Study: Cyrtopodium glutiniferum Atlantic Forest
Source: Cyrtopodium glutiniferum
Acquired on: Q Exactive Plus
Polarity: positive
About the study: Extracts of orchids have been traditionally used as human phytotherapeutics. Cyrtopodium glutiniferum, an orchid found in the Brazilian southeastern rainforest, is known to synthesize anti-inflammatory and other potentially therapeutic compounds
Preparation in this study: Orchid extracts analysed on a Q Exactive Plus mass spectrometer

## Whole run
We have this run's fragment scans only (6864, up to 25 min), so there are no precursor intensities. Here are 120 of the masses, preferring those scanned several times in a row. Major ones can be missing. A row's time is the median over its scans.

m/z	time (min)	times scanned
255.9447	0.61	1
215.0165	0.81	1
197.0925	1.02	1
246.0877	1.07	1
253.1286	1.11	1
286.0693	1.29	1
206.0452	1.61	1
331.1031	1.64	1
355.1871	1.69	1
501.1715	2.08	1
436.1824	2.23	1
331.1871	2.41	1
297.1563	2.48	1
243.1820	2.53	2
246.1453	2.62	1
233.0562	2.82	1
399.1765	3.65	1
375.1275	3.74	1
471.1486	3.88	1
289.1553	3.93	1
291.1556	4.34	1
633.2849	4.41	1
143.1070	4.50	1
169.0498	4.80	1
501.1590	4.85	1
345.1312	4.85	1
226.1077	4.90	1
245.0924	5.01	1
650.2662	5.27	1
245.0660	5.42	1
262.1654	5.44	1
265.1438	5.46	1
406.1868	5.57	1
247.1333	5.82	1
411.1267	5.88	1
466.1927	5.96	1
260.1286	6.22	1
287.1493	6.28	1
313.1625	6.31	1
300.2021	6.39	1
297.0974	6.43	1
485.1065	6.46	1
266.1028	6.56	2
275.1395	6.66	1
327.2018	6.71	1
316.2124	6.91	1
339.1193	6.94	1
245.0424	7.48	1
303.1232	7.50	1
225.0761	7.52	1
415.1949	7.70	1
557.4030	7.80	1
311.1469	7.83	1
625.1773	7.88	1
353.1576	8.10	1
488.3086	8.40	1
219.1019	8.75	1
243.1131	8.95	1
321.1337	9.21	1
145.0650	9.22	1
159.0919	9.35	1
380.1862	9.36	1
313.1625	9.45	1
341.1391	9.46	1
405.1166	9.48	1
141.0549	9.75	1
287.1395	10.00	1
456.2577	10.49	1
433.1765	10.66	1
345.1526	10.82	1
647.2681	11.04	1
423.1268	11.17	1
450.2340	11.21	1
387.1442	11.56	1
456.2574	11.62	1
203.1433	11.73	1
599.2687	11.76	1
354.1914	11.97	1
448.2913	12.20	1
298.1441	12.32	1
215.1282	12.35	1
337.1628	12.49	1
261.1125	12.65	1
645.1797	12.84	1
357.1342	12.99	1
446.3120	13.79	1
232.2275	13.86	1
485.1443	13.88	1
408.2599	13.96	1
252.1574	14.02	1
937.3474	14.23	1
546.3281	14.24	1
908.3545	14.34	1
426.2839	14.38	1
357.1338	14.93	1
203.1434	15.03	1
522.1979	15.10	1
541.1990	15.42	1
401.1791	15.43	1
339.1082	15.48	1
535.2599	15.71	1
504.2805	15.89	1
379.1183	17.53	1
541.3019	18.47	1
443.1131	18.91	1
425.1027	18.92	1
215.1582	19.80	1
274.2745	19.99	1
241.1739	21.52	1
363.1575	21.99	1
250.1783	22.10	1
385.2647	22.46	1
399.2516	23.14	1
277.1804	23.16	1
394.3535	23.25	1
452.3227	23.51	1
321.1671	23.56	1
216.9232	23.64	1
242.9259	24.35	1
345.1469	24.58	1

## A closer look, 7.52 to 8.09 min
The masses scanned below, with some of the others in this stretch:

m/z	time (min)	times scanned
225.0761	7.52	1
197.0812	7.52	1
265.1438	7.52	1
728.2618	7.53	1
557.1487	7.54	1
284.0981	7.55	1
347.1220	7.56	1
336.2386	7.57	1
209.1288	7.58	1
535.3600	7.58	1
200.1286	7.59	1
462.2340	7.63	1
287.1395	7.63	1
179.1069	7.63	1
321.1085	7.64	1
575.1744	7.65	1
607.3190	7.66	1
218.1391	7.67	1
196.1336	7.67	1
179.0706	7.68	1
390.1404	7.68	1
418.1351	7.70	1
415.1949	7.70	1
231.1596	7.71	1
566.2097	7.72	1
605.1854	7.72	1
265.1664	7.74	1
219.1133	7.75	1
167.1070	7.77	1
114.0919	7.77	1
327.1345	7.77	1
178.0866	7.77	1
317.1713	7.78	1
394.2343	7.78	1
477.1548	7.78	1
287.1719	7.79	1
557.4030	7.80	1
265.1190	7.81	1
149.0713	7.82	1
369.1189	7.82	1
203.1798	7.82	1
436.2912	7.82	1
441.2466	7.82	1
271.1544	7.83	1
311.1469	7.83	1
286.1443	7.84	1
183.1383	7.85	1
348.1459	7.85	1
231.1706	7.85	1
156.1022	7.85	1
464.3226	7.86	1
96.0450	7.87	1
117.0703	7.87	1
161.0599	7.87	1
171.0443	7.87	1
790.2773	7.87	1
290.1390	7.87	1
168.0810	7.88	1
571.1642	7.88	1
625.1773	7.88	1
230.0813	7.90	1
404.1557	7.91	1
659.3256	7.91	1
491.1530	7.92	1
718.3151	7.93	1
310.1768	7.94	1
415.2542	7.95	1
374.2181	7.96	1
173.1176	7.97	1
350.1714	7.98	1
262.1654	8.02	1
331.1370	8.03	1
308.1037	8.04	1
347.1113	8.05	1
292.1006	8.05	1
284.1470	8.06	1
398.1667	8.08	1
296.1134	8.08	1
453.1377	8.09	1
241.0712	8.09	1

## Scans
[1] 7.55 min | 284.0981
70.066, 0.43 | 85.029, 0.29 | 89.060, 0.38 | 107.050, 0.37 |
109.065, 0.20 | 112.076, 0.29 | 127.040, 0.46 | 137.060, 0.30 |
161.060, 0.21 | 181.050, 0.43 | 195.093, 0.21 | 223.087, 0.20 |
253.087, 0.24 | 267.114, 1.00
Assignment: Ion formula C9H18NO9+; adduct and structure open. This scan alone may not settle the call.
Fragment ions: m/z 85.029 C4H5O2+; m/z 89.060 C4H9O2+; m/z 107.050 C7H7O+; m/z 109.065 C7H9O+; m/z 127.040 C6H7O3+; m/z 137.060 C8H9O2+

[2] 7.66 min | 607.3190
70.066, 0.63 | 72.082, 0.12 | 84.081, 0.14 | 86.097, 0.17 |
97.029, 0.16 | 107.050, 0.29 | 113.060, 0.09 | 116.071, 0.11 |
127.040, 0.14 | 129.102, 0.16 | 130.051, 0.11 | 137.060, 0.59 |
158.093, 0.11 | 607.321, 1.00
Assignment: Small ions: 158.093 C6H12N3O2+, 137.060 C8H9O2+, 130.051 C5H8NO3+, 129.102 C6H13N2O+, 127.040 C6H7O3+, 116.071 C5H10NO2+, 113.060 C6H9O2+, 107.050 C7H7O+, 97.029 C5H5O2+, 86.097 C5H12N+, 84.081 C5H10N+, 72.082 C4H10N+, 70.066 C4H8N+.

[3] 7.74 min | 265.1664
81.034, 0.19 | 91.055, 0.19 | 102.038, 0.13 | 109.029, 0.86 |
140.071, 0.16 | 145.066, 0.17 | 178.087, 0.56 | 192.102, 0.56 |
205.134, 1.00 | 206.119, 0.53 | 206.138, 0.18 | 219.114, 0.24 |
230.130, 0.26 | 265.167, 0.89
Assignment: Ion C13H21N4O2+; neutral C13H20N4O2, RDBE 6; structure open.
Fragment ions: m/z 81.034 C5H5O+; m/z 91.055 C7H7+; m/z 109.029 C6H5O2+; m/z 140.071 C7H10NO2+; m/z 145.066 C10H9O+; m/z 178.087 C10H12NO2+ (C3H9N3 lost); m/z 192.102 C11H14NO2+ (C2H7N3 lost); m/z 205.134 C12H17N2O+ (CH4N2O lost); m/z 206.119 C12H16NO2+ (CH5N3 lost); m/z 219.114 C12H15N2O2+ (CH6N2 lost); m/z 230.130 C13H16N3O+ (H2O + NH3 lost); m/z 265.167 precursor

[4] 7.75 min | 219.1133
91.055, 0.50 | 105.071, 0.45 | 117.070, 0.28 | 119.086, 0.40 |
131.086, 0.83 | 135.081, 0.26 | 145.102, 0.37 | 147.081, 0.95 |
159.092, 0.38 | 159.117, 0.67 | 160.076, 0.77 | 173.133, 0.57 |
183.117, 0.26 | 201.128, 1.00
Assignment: Tentative composition C12H15N2O2+.
Fragment ions: m/z 91.055 C7H7+; m/z 105.071 C8H9+; m/z 117.070 C9H9+; m/z 119.086 C9H11+; m/z 131.086 C10H11+ (C2H4N2O2 lost); m/z 135.081 C9H11O+ (C3H4N2O lost); m/z 145.102 C11H13+ (CH2N2O2 lost); m/z 147.081 C10H11O+ (C2H4N2O lost); m/z 159.092 C10H11N2+ (C2H4O2 lost); m/z 160.076 C10H10NO+ (C2H5NO lost)

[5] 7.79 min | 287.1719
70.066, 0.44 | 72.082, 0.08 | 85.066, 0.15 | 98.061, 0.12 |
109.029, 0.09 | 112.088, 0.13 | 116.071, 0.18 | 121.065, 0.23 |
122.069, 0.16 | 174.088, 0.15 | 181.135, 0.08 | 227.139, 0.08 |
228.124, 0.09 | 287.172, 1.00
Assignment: Likely formula C12H22N4O4 ([M+H]+, ion C12H23N4O4+).
Fragment ions: m/z 70.066 C4H8N+; m/z 72.082 C4H10N+; m/z 85.066 C5H9O+; m/z 98.061 C5H8NO+; m/z 109.029 C6H5O2+; m/z 112.088 C5H10N3+; m/z 116.071 C5H10NO2+; m/z 121.065 C8H9O+; m/z 174.088 C6H12N3O3+; m/z 181.135 C10H17N2O+; m/z 227.139 C11H19N2O3+ (CH4N2O lost); m/z 228.124 C11H18NO4+ (CH5N3 lost); m/z 287.172 precursor

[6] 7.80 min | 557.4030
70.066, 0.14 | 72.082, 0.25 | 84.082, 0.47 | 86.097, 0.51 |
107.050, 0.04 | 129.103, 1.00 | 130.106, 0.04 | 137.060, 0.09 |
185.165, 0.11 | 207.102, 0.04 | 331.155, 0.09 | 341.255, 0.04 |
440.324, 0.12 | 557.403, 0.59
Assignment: Likely formula C27H52N6O6 ([M+H]+, ion C27H53N6O6+).
Fragment ions: m/z 70.066 C4H8N+; m/z 72.082 C4H10N+; m/z 84.082 C5H10N+; m/z 86.097 C5H12N+; m/z 107.050 C7H7O+; m/z 129.103 C6H13N2O+; m/z 137.060 C8H9O2+; m/z 440.324 C22H42N5O4+; m/z 557.403 precursor

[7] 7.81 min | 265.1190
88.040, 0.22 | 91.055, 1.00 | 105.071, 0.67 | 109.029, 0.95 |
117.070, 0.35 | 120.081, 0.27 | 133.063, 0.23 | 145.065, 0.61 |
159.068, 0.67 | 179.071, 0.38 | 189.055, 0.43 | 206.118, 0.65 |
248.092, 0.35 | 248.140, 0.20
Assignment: Ion formula C13H17N2O4+; adduct and structure open.
Fragment ions: m/z 88.040 C3H6NO2+; m/z 91.055 C7H7+; m/z 105.071 C8H9+; m/z 109.029 C6H5O2+; m/z 117.070 C9H9+; m/z 120.081 C8H10N+; m/z 145.065 C10H9O+; m/z 159.068 C10H9NO+•; m/z 179.071 C10H11O3+ (C3H6N2O lost); m/z 189.055 C11H9O3+ (C2H8N2O lost); m/z 206.118 C12H16NO2+ (CHNO2 lost); m/z 248.092 C13H14NO4+ (NH3 lost)

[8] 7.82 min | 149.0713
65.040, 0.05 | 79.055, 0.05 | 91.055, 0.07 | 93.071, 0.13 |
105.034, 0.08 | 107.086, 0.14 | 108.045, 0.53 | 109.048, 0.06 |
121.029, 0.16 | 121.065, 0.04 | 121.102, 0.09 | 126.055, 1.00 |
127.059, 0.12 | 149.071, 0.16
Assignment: Tentative composition C8H9N2O+.

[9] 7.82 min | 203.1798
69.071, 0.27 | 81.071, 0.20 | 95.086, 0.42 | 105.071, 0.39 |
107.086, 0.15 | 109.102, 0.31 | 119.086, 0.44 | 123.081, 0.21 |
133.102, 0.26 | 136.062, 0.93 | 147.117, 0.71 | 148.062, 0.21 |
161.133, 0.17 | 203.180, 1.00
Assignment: Ion formula C15H23+; adduct and structure open.
Fragment ions: m/z 69.071 C5H9+; m/z 81.071 C6H9+; m/z 95.086 C7H11+; m/z 105.071 C8H9+ (C7H14 lost); m/z 107.086 C8H11+ (C7H12 lost); m/z 109.102 C8H13+ (C7H10 lost); m/z 119.086 C9H11+ (C6H12 lost); m/z 133.102 C10H13+ (C5H10 lost); m/z 147.117 C11H15+ (C4H8 lost); m/z 161.133 C12H17+ (C3H6 lost); m/z 203.180 precursor

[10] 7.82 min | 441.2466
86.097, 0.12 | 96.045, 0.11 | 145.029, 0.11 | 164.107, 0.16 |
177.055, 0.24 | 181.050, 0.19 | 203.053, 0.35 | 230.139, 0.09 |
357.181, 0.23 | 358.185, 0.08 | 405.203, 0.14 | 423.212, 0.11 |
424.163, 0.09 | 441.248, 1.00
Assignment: Small ions: 164.107 C10H14NO+, 96.045 C5H6NO+, 86.097 C5H12N+.

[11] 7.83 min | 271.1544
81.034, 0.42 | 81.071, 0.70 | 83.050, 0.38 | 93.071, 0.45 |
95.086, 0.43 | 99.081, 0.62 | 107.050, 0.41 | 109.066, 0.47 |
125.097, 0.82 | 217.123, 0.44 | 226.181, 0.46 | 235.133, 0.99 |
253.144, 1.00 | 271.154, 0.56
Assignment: Likely formula C14H22O5 ([M+H]+, ion C14H23O5+).
Fragment ions: m/z 81.034 C5H5O+; m/z 81.071 C6H9+; m/z 83.050 C5H7O+; m/z 93.071 C7H9+; m/z 95.086 C7H11+; m/z 99.081 C6H11O+; m/z 107.050 C7H7O+; m/z 109.066 C7H9O+; m/z 125.097 C8H13O+; m/z 217.123 C14H17O2+ (3 H2O lost); m/z 235.133 C14H19O3+ (2 H2O lost); m/z 253.144 C14H21O4+ (H2O lost); m/z 271.154 precursor

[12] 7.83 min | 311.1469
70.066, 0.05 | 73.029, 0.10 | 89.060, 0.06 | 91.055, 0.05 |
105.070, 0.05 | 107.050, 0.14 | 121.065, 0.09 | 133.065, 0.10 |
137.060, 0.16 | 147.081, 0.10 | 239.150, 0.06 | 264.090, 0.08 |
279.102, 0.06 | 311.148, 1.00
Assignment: Small ions: 133.065 C9H9O+, 121.065 C8H9O+, 107.050 C7H7O+, 105.070 C8H9+, 91.055 C7H7+, 89.060 C4H9O2+, 70.066 C4H8N+.

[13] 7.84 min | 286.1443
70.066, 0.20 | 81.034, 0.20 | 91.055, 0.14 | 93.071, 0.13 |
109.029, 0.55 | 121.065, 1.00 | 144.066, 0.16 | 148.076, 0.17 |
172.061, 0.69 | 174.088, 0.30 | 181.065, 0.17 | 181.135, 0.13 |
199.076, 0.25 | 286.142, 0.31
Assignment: Likely formula C17H19NO3 ([M+H]+, ion C17H20NO3+).
Fragment ions: m/z 70.066 C4H8N+; m/z 81.034 C5H5O+; m/z 91.055 C7H7+; m/z 93.071 C7H9+; m/z 109.029 C6H5O2+; m/z 121.065 C8H9O+; m/z 144.066 C6H10NO3+; m/z 148.076 C9H10NO+; m/z 181.065 C13H9O+; m/z 199.076 C13H11O2+ (C4H9NO lost); m/z 286.142 precursor

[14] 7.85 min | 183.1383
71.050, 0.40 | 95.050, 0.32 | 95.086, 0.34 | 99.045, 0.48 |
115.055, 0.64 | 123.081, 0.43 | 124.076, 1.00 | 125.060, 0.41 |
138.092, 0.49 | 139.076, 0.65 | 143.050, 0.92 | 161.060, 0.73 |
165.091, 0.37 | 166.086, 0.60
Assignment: Likely formula C11H18O2 ([M+H]+, ion C11H19O2+).

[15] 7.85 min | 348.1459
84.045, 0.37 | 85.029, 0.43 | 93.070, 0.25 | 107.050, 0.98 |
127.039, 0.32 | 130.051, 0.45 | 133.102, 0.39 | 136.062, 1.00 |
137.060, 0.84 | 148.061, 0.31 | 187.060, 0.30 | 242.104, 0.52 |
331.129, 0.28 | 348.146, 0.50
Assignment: Small ions: 148.061 C5H10NO4+, 136.062 C5H6N5+, 133.102 C10H13+, 130.051 C5H8NO3+, 107.050 C7H7O+, 93.070 C7H9+, 85.029 C4H5O2+, 84.045 C4H6NO+.

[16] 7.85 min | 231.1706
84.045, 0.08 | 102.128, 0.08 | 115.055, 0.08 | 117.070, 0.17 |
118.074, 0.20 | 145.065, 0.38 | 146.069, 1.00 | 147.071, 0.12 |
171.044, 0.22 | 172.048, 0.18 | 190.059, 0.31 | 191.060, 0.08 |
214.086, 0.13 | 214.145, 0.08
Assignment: Tentative composition C11H23N2O3+. This spectrum alone may not be enough to confirm it.
Chance of each structure for C11H22N2O3 [M+H]+: 2-amino-5-(hexylamino)-5-oxopentanoic acid, CCCCCCNC(=O)CCC(N)C(=O)O: 0.30; something else: 0.70
Fragment ions: m/z 84.045 C4H6NO+; m/z 102.128 C6H16N+; m/z 115.055 C9H7+; m/z 117.070 C9H9+; m/z 214.145 C11H20NO3+ (NH3 lost)

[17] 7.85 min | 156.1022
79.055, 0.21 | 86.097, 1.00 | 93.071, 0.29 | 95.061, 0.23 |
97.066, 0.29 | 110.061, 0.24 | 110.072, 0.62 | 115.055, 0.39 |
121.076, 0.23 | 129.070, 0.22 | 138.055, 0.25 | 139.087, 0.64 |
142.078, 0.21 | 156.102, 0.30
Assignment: Likely formula C8H13NO2 ([M+H]+, ion C8H14NO2+).
Fragment ions: m/z 79.055 C6H7+ (C2H7NO2 lost); m/z 86.097 C5H12N+ (C3H2O2 lost); m/z 93.071 C7H9+ (CH5NO2 lost); m/z 97.066 C6H9O+ (C2H5NO lost); m/z 110.061 C6H8NO+ (C2H6O lost); m/z 156.102 precursor

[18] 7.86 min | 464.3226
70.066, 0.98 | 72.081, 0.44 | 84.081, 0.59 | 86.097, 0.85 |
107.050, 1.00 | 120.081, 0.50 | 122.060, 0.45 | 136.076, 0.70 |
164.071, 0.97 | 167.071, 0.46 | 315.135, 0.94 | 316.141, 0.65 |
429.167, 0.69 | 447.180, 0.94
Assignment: Small ions: 122.060 C7H8NO+, 120.081 C8H10N+, 107.050 C7H7O+, 86.097 C5H12N+, 84.081 C5H10N+, 72.081 C4H10N+, 70.066 C4H8N+.

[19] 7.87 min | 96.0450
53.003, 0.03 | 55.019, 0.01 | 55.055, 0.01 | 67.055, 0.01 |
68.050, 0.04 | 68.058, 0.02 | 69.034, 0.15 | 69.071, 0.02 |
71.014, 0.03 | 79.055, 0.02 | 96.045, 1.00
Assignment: Mass differences fit HCN to 69.034, CO to 68.050. Small ions: 68.050 C4H6N+.

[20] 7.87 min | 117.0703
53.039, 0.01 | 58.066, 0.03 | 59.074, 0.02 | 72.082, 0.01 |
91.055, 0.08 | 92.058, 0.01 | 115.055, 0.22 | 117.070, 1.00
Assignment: Ion formula C9H9+; adduct and structure open.

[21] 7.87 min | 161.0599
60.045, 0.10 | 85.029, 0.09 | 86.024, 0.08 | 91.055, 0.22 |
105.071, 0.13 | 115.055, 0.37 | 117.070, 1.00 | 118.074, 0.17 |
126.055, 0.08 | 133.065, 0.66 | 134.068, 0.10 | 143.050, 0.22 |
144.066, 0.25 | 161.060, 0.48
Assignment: Likely formula C10H8O2 ([M+H]+, ion C10H9O2+).
Fragment ions: m/z 85.029 C4H5O2+ (C6H4 lost); m/z 91.055 C7H7+ (C3H2O2 lost); m/z 105.071 C8H9+ (C2O2 lost); m/z 115.055 C9H7+ (CH2O2 lost); m/z 117.070 C9H9+ (CO2 lost); m/z 133.065 C9H9O+ (CO lost); m/z 143.050 C10H7O+ (H2O lost); m/z 161.060 precursor

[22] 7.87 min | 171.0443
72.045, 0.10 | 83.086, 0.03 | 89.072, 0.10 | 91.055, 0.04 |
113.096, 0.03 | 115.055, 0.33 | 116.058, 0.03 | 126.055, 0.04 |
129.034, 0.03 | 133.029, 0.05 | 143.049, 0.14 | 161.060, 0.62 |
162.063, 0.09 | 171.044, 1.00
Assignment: Ion formula C11H7O2+; adduct and structure open.

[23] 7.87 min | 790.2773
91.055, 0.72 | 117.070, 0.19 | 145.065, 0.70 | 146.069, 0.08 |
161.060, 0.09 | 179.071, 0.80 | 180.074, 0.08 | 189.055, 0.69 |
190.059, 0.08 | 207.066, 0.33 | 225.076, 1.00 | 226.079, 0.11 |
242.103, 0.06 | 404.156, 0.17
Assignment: Likely formula C17H22O10 ([2M+NH4]+, ion C34H48NO20+). Another ion of the same compound would help confirm this.
Fragment ions: m/z 91.055 C7H7+; m/z 117.070 C9H9+; m/z 145.065 C10H9O+; m/z 161.060 C10H9O2+; m/z 179.071 C10H11O3+; m/z 189.055 C11H9O3+; m/z 207.066 C11H11O4+; m/z 225.076 C11H13O5+; m/z 242.103 C11H16NO5+; m/z 404.156 C17H26NO10+

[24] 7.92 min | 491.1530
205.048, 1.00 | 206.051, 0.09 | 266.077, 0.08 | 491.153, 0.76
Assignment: Likely formula C22H28O11 ([M+Na]+, ion C22H28NaO11+).
Chance of each structure for C22H28O11 [M+Na]+: COc1cc(C(=O)C(CO)Oc2c(OC)cc(C(O)C(O)CO)cc2OC)cc(OC)c1O (in silico): 0.19; something else: 0.81
Fragment ions: m/z 205.048 C9H10NaO4+; m/z 491.153 precursor

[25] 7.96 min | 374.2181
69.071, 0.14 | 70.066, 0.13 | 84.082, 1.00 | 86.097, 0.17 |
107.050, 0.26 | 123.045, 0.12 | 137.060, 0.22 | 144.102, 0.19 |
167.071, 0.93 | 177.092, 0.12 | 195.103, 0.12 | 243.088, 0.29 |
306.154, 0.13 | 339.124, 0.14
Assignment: Ion formula C18H32NO7+; adduct and structure open. Another ion of the same compound would help confirm this.
Fragment ions: m/z 69.071 C5H9+; m/z 70.066 C4H8N+; m/z 84.082 C5H10N+; m/z 86.097 C5H12N+; m/z 107.050 C7H7O+; m/z 123.045 C7H7O2+; m/z 137.060 C8H9O2+; m/z 144.102 C7H14NO2+; m/z 167.071 C9H11O3+; m/z 177.092 C11H13O2+; m/z 195.103 C11H15O3+; m/z 243.088 C11H15O6+

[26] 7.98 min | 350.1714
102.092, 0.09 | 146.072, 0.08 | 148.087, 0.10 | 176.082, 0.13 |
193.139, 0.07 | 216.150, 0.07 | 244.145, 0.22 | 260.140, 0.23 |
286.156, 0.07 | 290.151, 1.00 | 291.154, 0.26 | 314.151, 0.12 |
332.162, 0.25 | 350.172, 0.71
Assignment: Tentative composition C17H24N3O5+.
Fragment ions: m/z 102.092 C5H12NO+; m/z 146.072 C8H8N3+; m/z 148.087 C8H10N3+; m/z 176.082 C9H10N3O+; m/z 216.150 C13H18N3+; m/z 244.145 C14H18N3O+; m/z 260.140 C14H18N3O2+ (C3H6O3 lost); m/z 286.156 C16H20N3O2+ (CH2O2 + H2O lost); m/z 290.151 C15H20N3O3+ (C2H4O2 lost); m/z 314.151 C17H20N3O3+ (2 H2O lost); m/z 332.162 C17H22N3O4+ (H2O lost); m/z 350.172 precursor

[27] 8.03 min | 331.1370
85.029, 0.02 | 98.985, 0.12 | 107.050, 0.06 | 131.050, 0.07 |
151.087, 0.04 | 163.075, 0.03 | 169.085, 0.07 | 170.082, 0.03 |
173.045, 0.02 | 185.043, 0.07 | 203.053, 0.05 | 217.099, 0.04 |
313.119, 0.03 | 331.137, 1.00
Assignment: Likely formula C13H24O8 ([M+Na]+, ion C13H24NaO8+).
Fragment ions: m/z 85.029 C4H5O2+; m/z 107.050 C7H7O+; m/z 131.050 C9H7O+; m/z 163.075 C10H11O2+; m/z 169.085 C7H14NaO3+; m/z 173.045 C7H9O5+; m/z 185.043 C6H10NaO5+; m/z 203.053 C6H12NaO6+; m/z 331.137 precursor

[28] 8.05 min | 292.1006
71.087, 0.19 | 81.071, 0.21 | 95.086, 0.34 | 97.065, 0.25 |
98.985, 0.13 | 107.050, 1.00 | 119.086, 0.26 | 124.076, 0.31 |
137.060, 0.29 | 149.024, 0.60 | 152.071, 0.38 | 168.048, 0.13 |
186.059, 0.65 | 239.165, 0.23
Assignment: Likely formula C15H17NO3S ([M+H]+, ion C15H18NO3S+).
Fragment ions: m/z 71.087 C5H11+; m/z 81.071 C6H9+; m/z 95.086 C7H11+; m/z 97.065 C6H9O+; m/z 107.050 C7H7O+; m/z 119.086 C9H11+; m/z 124.076 C7H10NO+; m/z 137.060 C8H9O2+; m/z 149.024 C8H5O3+; m/z 152.071 C8H10NO2+; m/z 168.048 C8H10NOS+; m/z 186.059 C8H12NO2S+

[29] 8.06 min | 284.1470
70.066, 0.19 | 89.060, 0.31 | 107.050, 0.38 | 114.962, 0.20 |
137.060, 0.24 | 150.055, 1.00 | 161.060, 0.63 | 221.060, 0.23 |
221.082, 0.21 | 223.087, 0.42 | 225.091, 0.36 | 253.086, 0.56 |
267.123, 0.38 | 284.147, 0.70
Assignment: Mass differences fit NH3 to 267.123. Small ions: 89.060 C4H9O2+, 70.066 C4H8N+.

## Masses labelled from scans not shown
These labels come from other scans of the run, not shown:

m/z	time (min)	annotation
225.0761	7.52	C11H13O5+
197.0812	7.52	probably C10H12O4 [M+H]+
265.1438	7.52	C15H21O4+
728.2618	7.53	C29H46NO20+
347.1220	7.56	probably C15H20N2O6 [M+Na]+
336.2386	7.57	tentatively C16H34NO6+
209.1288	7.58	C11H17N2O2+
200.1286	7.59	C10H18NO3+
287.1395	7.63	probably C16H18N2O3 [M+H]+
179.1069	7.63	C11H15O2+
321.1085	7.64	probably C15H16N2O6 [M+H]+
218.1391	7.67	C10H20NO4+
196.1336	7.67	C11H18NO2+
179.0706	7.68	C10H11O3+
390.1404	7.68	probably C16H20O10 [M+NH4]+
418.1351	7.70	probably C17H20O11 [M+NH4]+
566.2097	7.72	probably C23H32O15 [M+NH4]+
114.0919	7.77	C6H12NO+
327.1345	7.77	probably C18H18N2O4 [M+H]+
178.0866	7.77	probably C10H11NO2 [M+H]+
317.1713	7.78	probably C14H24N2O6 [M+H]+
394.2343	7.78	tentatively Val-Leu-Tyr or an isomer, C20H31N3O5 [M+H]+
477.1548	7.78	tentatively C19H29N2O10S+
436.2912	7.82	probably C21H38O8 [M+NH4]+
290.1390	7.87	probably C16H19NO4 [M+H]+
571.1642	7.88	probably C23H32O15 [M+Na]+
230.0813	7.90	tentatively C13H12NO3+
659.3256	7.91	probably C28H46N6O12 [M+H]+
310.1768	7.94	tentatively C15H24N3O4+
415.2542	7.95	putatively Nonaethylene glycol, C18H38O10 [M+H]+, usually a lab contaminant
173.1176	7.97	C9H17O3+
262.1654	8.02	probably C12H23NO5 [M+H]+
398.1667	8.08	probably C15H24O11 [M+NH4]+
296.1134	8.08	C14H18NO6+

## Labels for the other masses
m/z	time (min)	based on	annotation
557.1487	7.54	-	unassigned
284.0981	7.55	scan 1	probably C9H18NO9+
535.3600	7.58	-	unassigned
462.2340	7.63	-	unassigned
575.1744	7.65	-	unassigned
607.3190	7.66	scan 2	unassigned
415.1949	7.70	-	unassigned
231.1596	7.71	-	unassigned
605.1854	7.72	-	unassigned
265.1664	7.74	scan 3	C13H21N4O2+
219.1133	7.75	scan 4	tentatively C12H15N2O2+
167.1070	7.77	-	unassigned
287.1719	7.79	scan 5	probably C12H22N4O4 [M+H]+
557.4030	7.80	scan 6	probably C27H52N6O6 [M+H]+
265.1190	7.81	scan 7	C13H17N2O4+
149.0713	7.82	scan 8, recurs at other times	tentatively C8H9N2O+ (perhaps background, or a peak's tail)
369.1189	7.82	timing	probably [M+H-H2O]+ of the molecule that gives 790.2773 (C17H22O10)
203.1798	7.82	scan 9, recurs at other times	C15H23+ (perhaps background, or a peak's tail)
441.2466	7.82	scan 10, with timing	probably [M+Na]+ of the molecule that gives 436.2912 (C21H38O8)
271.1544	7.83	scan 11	probably C14H22O5 [M+H]+
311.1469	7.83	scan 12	unassigned
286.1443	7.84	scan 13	probably C17H19NO3 [M+H]+
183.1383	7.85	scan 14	probably C11H18O2 [M+H]+
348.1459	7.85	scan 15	unassigned
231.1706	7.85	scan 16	tentatively C11H23N2O3+
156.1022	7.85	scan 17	probably C8H13NO2 [M+H]+
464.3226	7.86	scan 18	unassigned
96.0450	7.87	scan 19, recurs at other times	unassigned (perhaps background, or a peak's tail)
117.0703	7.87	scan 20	probably C9H9+
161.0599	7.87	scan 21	probably C10H8O2 [M+H]+
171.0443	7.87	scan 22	probably C11H7O2+
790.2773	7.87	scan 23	probably C17H22O10 [2M+NH4]+
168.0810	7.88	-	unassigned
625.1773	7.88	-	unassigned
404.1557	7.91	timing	probably [M+NH4]+ of the molecule that gives 790.2773 (C17H22O10)
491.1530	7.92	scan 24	probably C22H28O11 [M+Na]+
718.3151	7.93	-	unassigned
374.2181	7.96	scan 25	probably C18H32NO7+
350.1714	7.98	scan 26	tentatively C17H24N3O5+
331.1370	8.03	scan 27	probably C13H24O8 [M+Na]+
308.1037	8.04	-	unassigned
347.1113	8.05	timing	probably [M+K]+ of the molecule that gives 331.1370 (C13H24O8)
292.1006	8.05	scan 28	probably C15H17NO3S [M+H]+
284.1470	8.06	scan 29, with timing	probably [M+Na]+ of the molecule that gives 262.1654 (C12H23NO5)
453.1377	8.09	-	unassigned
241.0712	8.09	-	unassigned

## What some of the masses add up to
- At 7.82 min, 2 masses probably come from one molecule, C21H38O8: 436.2912 [M+NH4]+ and 441.2466 [M+Na]+.
- At 7.87 min, 3 masses probably come from one molecule, C17H22O10: 790.2773 [2M+NH4]+, 404.1557 [M+NH4]+ and 369.1189 [M+H-H2O]+.
- At 8.02 min, 2 masses probably come from one molecule, C12H23NO5: 262.1654 [M+H]+ and 284.1470 [M+Na]+.
- At 8.03 min, 2 masses probably come from one molecule, C13H24O8: 331.1370 [M+Na]+ and 347.1113 [M+K]+.